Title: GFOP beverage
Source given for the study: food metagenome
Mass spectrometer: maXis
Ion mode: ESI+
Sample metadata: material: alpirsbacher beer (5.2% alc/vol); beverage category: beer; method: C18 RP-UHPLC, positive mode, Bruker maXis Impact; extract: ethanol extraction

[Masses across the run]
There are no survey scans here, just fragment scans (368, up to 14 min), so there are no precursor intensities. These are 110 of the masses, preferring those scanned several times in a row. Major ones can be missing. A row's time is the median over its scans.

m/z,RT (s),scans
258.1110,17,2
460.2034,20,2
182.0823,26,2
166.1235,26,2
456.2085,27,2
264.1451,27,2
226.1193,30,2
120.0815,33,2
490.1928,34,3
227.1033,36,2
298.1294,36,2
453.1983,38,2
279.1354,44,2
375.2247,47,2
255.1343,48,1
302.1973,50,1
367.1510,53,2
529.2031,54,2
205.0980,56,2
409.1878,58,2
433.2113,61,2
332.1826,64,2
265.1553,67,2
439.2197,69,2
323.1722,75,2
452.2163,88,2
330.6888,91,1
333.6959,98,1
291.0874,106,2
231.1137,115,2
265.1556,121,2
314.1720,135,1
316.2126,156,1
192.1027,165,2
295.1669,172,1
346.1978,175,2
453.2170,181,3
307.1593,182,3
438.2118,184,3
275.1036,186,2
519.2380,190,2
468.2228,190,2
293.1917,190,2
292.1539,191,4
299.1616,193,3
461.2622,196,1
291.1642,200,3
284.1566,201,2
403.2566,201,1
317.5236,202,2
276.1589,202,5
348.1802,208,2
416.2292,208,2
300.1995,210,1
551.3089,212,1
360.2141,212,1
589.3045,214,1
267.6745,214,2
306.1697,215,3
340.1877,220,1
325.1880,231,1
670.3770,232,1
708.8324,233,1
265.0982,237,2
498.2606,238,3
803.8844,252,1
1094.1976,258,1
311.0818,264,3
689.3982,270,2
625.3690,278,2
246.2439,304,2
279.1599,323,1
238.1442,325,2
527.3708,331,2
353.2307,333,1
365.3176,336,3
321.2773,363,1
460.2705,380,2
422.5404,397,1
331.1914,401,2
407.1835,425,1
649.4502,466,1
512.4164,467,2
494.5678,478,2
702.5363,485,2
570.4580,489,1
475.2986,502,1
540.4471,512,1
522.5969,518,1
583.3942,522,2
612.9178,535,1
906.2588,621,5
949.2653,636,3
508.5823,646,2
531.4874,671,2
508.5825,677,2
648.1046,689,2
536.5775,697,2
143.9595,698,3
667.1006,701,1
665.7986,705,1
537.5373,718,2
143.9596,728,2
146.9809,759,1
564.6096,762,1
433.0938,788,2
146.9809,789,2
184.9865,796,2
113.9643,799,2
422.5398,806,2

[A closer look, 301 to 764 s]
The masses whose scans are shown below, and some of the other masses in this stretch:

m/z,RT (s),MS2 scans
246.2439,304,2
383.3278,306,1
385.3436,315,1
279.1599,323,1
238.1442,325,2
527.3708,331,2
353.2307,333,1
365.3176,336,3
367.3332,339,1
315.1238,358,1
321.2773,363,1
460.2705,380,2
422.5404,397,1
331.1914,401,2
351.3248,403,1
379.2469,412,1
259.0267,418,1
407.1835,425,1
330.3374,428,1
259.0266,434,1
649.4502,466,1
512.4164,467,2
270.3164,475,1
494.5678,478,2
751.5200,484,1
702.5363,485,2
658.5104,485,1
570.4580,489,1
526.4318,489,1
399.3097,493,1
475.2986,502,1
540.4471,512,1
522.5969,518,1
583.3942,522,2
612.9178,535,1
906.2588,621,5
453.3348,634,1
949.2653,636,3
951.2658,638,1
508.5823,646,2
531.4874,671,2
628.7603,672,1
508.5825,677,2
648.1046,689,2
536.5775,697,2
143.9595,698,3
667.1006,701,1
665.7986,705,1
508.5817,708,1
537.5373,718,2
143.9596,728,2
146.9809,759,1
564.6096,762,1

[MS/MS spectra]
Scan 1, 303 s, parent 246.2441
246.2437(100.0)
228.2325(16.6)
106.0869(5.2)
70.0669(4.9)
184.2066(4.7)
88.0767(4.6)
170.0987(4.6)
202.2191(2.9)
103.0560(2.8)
Ion formula C14H32NO2+; adduct and structure open.
Annotated peaks:
184.2066 = C12H26N+ loss of C2H6O2
228.2325 = C14H30NO+ loss of H2O
246.2437 = C14H32NO2+ (precursor)

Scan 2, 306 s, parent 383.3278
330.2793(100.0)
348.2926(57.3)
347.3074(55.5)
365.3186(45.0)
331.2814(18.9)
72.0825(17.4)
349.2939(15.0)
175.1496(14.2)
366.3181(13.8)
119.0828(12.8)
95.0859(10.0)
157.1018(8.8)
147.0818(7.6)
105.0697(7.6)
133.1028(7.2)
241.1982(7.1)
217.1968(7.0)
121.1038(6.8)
Ion C22H43N2O3+, likely [M+H]+ of C22H42N2O3; structure open.
Annotated peaks:
95.0859 = C7H11+
105.0697 = C8H9+
119.0828 = C4H11N2O2+
133.1028 = C10H13+
147.0818 = C10H11O+
157.1018 = C12H13+
175.1496 = C13H19+
330.2793 = C22H36NO+ loss of 2 H2O + NH3
347.3074 = C22H39N2O+ loss of 2 H2O
348.2926 = C22H38NO2+ loss of H2O + NH3
365.3186 = C22H41N2O2+ loss of H2O

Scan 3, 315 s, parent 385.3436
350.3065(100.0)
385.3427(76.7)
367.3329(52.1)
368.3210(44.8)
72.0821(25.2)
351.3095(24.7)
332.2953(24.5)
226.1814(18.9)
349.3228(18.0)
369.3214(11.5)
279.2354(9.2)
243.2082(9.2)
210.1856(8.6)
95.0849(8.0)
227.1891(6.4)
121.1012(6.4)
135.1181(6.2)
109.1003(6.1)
Ion C22H45N2O3+, likely [M+H]+ of C22H44N2O3; structure open.
Annotated peaks:
72.0821 = C4H10N+
121.1012 = C9H13+
135.1181 = C10H15+
210.1856 = C13H24NO+
226.1814 = C13H24NO2+
243.2082 = C13H27N2O2+
332.2953 = C22H38NO+ loss of 2 H2O + NH3
349.3228 = C22H41N2O+ loss of 2 H2O
350.3065 = C22H40NO2+ loss of H2O + NH3
367.3329 = C22H43N2O2+ loss of H2O
385.3427 = C22H45N2O3+ (precursor)

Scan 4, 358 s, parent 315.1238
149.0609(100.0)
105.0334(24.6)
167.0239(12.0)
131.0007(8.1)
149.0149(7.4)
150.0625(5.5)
Diethylene glycol dibenzoate, O=C(OCCOCCOC(=O)c1ccccc1)c1ccccc1 or a close isomer (C18H18O5, [M+H]+).
Possible structures for C18H18O5 [M+H]+ (probability):
Diethylene glycol dibenzoate, O=C(OCCOCCOC(=O)c1ccccc1)c1ccccc1, p=0.41
something else, p=0.59
Annotated peaks:
105.0334 = C7H5O+
149.0609 = C9H9O2+

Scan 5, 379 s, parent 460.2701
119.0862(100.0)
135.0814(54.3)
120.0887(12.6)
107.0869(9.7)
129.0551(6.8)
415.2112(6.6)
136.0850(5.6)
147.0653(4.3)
Fragments with one fitting formula: 135.0814 C9H11O+, 119.0862 C9H11+, 107.0869 C8H11+. Formula: undetermined. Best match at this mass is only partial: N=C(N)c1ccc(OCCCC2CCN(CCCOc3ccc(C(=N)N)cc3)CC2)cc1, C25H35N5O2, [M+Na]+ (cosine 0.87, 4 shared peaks).

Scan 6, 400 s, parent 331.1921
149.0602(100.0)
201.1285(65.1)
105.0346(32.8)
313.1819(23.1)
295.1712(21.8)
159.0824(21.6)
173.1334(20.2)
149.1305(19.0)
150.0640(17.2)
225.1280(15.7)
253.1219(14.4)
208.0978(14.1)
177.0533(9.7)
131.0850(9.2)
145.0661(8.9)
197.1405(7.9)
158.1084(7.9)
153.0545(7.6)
Ion formula C20H27O4+; adduct and structure open.
Annotated peaks:
105.0346 = C7H5O+
145.0661 = C10H9O+
149.0602 = C9H9O2+
153.0545 = C8H9O3+
173.1334 = C13H17+
201.1285 = C14H17O+
225.1280 = C16H17O+
295.1712 = C20H23O2+ loss of 2 H2O
313.1819 = C20H25O3+ loss of H2O

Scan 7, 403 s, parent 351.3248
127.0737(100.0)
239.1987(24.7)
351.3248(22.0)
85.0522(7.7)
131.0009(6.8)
Ion C19H39N6+, likely [M+H]+ of C19H38N6; structure open. Likely class: Triazines.
Possible structures for C19H38N6 [M+H]+ (probability):
CC(C)(C)CC(C)(C)Nc1nc(N)nc(NC(C)(C)CC(C)(C)C)n1 (in silico), p=0.15
CCC(C)(C)C(C)(C)N(c1nc(N)nc(N)n1)C(C)(C)C(C)(C)CC, p=0.06
something else, p=0.79
Annotated peaks:
239.1987 = C11H23N6+
351.3248 = C19H39N6+ (precursor)

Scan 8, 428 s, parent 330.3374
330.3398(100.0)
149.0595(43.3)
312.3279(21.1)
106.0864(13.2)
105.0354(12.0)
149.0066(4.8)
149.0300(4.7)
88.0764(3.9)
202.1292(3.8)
Ion formula C20H44NO2+; adduct and structure open. This scan alone may not settle the call.

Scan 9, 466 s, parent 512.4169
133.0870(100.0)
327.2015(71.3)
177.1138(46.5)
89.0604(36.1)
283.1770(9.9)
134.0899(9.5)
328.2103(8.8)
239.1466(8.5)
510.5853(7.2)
Ion C26H58NO8+, likely [M+NH4]+ of C26H54O8; structure open. Likely class: Organooxygen compounds.
Possible structures for C26H54O8 [M+NH4]+ (probability):
Dodecylheptaglycol, CCCCCCCCCCCCOCCOCCOCCOCCOCCOCCOCCO, p=0.38
CCCCCCCCCCC(C)OCCOCCOCCOCCOCCOCCOCCO (in silico), p=0.04
CCCCCCCC(CCCC)OCCOCCOCCOCCOCCOCCOCCO, p=0.04
something else, p=0.54
Annotated peaks:
89.0604 = C4H9O2+
133.0870 = C6H13O3+
177.1138 = C8H17O4+
283.1770 = C12H27O7+
327.2015 = C14H31O8+

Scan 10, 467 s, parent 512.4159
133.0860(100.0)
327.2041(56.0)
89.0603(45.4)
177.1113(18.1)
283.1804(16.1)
Ion C26H58NO8+, likely [M+NH4]+ of C26H54O8; structure open. Likely class: Organooxygen compounds.
Annotated peaks:
89.0603 = C4H9O2+
133.0860 = C6H13O3+
327.2041 = C14H31O8+

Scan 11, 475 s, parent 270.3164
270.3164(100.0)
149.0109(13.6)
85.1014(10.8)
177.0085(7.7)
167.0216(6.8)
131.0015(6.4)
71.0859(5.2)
Ion formula C18H40N+; adduct and structure open.

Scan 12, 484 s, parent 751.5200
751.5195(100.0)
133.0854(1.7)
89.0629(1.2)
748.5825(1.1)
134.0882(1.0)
Best ion formula, uncertain: C37H76NaO13+. Another ion of the same compound would help confirm this.

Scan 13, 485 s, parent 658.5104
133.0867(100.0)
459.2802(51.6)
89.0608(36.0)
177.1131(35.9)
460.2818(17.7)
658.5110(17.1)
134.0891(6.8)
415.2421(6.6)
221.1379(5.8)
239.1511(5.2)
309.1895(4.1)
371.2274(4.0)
Ion C33H72NO11+, likely [M+NH4]+ of C33H68O11; structure open.
Possible structures for C33H68O11 [M+NH4]+ (probability):
CCCCCCCCCCCC(C)OCCOCCOCCOCCOCCOCCOCCOCCOCCOCCO, p=0.13
C13-Alcohol-10-ethoxylate, CCCCCCCCCCCCCOCCOCCOCCOCCOCCOCCOCCOCCOCCOCCO, p=0.11
something else, p=0.76
Annotated peaks:
89.0608 = C4H9O2+
133.0867 = C6H13O3+
177.1131 = C8H17O4+
239.1511 = C10H23O6+
371.2274 = C16H35O9+
459.2802 = C20H43O11+
658.5110 = C33H72NO11+ (precursor)

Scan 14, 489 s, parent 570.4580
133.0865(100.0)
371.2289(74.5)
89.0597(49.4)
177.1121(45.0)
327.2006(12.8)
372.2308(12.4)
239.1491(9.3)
Ion C29H64NO9+, likely [M+NH4]+ of C29H60O9; structure open. Likely class: Organooxygen compounds.
Possible structures for C29H60O9 [M+NH4]+ (probability):
CCCCCCCCCCCC(C)OCCOCCOCCOCCOCCOCCOCCOCCO, p=0.26
CCCCCCCCCCCCCOCCOCCOCCOCCOCCOCCOCCOCCO, p=0.14
CCCCCCCCCCC(CC)OCCOCCOCCOCCOCCOCCOCCOCCO (in silico), p=0.04
CCCCCCC(CCCCCC)OCCOCCOCCOCCOCCOCCOCCOCCO (in silico), p=0.03
something else, p=0.53
Annotated peaks:
89.0597 = C4H9O2+
133.0865 = C6H13O3+
177.1121 = C8H17O4+
239.1491 = C10H23O6+
371.2289 = C16H35O9+

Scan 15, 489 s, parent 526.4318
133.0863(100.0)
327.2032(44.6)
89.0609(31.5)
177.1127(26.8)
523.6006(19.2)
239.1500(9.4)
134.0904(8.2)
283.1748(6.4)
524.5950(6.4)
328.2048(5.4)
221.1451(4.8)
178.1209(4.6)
Ion C27H60NO8+, likely [M+NH4]+ of C27H56O8; structure open. Likely class: Organooxygen compounds.
Possible structures for C27H56O8 [M+NH4]+ (probability):
CCCCCCCCCCCCCOCCOCCOCCOCCOCCOCCOCCO, p=0.19
CCCCCCCCCCCC(C)OCCOCCOCCOCCOCCOCCOCCO (in silico), p=0.10
something else, p=0.71
Annotated peaks:
239.1500 = C10H23O6+
327.2032 = C14H31O8+

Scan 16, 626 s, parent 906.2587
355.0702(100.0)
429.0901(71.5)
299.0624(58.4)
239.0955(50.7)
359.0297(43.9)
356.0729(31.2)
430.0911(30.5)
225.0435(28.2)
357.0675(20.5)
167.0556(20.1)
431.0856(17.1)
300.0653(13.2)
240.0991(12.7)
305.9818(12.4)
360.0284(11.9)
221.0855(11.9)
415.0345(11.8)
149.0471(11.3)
Reads as siloxane background ion.

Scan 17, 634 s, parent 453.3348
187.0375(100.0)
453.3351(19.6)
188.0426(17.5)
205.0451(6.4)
Best ion formula, uncertain: C28H46NaO3+.
Possible structures for C28H46O3 [M+Na]+ (probability):
Cc1c(O)cc2c(c1C=O)OC(C)(CCCC(C)CCCC(C)CCCC(C)C)CC2, p=0.11
Cc1cc(O)c(C=O)c2c1OC(C)(CCCC(C)CCCC(C)CCCC(C)C)CC2, p=0.10
CC(=O)c1c(O)ccc2c1OC(C)(CCCC(C)CCCC(C)CCCC(C)C)CC2, p=0.06
CC(=O)c1cc2c(cc1O)OC(C)(CCCC(C)CCCC(C)CCCC(C)C)CC2, p=0.04
something else, p=0.69
Annotated peaks:
187.0375 = C9H8NaO3+
453.3351 = C28H46NaO3+ (precursor)

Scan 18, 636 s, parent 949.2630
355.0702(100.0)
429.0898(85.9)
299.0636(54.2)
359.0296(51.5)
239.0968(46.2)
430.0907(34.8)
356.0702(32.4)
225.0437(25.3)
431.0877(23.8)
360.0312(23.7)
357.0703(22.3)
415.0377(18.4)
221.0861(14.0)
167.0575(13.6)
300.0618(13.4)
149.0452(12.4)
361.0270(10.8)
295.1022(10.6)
Reads as siloxane background ion.

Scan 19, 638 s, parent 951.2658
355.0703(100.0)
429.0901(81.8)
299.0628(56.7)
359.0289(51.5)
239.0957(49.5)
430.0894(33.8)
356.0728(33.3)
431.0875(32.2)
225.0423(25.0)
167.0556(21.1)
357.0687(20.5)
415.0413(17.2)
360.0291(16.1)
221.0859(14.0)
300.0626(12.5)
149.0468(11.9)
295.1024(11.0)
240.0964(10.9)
Reads as siloxane background ion.

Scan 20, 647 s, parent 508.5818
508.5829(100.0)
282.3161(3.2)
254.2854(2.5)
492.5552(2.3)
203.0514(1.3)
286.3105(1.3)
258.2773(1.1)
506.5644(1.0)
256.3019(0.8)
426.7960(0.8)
Ion formula C35H74N+; adduct and structure open. Likely class: Organonitrogen compounds.
Possible structures for C35H74N [M]+ (probability):
dimethyl-octadecyl-pentadecylazanium, CCCCCCCCCCCCCCCCCC[N+](C)(C)CCCCCCCCCCCCCCC, p=0.09
heptadecyl-hexadecyl-dimethylazanium, CCCCCCCCCCCCCCCCC[N+](C)(C)CCCCCCCCCCCCCCCC, p=0.04
something else, p=0.87
Annotated peaks:
254.2854 = C17H36N+
256.3019 = C17H38N+
282.3161 = C19H40N+
492.5552 = C34H70N+ loss of CH4
508.5829 = C35H74N+ (precursor)

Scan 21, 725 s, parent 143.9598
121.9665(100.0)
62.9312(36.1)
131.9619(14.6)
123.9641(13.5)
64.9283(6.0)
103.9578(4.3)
Reads as inorganic or metal-containing ion.

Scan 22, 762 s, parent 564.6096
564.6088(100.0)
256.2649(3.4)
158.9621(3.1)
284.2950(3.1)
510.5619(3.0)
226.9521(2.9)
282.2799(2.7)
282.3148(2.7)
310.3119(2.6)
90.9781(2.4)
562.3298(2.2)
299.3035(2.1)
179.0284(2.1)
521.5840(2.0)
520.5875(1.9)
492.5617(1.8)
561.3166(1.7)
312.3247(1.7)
Best ion formula, uncertain: C38H78NO+.

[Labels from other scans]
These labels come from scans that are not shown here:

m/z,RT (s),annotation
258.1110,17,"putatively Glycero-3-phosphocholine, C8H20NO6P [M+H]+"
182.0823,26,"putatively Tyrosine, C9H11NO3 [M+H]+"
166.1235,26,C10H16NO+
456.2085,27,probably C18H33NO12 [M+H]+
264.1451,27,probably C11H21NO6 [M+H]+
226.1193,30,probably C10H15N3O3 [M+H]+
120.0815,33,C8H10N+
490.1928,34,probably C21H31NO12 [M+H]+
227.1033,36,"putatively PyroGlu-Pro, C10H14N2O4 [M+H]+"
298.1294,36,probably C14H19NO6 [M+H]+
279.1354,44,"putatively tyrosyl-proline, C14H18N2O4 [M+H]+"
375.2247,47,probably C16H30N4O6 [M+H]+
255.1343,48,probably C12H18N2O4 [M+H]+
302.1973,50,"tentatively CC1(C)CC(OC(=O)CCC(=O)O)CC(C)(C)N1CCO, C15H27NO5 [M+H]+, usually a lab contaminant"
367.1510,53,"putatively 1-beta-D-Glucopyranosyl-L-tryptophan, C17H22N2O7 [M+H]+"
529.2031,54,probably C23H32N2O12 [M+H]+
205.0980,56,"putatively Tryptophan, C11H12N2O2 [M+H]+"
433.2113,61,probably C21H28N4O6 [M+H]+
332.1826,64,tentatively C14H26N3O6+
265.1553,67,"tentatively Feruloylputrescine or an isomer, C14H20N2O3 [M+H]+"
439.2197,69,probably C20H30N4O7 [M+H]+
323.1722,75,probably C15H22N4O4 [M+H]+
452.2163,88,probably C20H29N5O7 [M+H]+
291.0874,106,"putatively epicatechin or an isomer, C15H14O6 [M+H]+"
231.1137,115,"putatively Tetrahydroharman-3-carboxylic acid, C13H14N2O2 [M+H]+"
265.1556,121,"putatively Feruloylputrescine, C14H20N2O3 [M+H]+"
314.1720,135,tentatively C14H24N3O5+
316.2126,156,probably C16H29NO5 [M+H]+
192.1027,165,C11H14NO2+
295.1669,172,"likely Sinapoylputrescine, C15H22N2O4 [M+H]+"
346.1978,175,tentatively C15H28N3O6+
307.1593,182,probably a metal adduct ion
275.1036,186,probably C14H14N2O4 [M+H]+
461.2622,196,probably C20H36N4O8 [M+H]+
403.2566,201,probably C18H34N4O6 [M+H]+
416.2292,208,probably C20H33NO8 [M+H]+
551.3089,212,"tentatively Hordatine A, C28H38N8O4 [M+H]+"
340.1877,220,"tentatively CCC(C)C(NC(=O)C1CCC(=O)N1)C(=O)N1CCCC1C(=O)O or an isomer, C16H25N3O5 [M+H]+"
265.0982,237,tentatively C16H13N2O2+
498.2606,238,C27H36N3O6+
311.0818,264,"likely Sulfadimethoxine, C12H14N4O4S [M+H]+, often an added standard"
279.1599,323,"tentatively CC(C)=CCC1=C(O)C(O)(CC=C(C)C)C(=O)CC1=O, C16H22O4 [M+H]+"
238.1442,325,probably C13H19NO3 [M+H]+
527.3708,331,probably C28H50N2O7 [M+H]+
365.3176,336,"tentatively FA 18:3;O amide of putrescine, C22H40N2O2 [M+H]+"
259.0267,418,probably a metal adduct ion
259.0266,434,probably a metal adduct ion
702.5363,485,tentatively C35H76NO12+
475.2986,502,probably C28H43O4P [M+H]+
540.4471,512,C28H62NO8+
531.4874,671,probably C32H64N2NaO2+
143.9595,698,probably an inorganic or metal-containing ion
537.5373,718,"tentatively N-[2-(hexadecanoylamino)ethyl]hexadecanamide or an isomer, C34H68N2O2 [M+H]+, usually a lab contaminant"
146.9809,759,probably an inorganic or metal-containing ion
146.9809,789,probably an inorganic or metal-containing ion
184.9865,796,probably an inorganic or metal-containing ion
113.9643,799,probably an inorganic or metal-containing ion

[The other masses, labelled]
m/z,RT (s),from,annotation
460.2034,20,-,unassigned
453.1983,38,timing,probably [2M+H]+ of the molecule that gives 227.1033 (putatively PyroGlu-Pro)
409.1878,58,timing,probably [2M+H]+ of the molecule that gives 205.0980 (putatively Tryptophan)
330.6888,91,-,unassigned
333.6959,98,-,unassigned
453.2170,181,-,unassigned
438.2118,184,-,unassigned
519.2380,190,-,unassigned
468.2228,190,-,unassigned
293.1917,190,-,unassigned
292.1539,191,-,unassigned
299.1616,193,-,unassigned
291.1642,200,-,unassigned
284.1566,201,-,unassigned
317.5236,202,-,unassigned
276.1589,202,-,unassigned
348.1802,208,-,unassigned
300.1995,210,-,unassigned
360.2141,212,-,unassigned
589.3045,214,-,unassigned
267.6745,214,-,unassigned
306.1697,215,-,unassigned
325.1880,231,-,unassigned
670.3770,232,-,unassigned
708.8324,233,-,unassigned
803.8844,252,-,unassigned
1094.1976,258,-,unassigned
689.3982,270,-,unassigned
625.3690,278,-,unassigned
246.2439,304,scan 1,C14H32NO2+
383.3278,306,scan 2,probably C22H42N2O3 [M+H]+
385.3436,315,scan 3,probably C22H44N2O3 [M+H]+
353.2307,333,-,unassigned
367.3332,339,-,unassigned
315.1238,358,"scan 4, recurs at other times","Diethylene glycol dibenzoate or an isomer, C18H18O5 [M+H]+, usually a lab contaminant (perhaps background, or a peak's tail)"
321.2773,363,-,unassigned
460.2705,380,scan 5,unassigned
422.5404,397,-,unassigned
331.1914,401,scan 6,C20H27O4+
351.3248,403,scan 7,probably C19H38N6 [M+H]+
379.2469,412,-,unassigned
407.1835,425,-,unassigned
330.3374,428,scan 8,probably C20H44NO2+
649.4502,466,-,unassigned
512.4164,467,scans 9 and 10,probably C26H54O8 [M+NH4]+
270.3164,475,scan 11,probably C18H40N+
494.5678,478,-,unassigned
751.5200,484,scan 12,tentatively C37H76NaO13+
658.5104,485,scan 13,probably C33H68O11 [M+NH4]+
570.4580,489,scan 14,probably C29H60O9 [M+NH4]+
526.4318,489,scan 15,probably C27H56O8 [M+NH4]+
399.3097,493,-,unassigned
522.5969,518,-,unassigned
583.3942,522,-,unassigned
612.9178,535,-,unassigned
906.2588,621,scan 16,probably a siloxane background ion
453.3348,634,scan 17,tentatively C28H46NaO3+
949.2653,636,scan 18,probably a siloxane background ion
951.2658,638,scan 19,probably a siloxane background ion
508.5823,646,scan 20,C35H74N+
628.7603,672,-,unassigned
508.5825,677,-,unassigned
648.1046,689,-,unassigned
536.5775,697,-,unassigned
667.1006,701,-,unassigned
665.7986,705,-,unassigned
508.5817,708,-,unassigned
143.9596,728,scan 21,probably an inorganic or metal-containing ion
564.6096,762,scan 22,tentatively C38H78NO+
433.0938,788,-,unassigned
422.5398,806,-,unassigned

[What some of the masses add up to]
- At 36 s, 2 masses probably come from one molecule, putatively PyroGlu-Pro (C10H14N2O4): 227.1033 [M+H]+ and 453.1983 [2M+H]+.
- At 56 s, 2 masses probably come from one molecule, putatively Tryptophan (C11H12N2O2): 205.0980 [M+H]+ and 409.1878 [2M+H]+.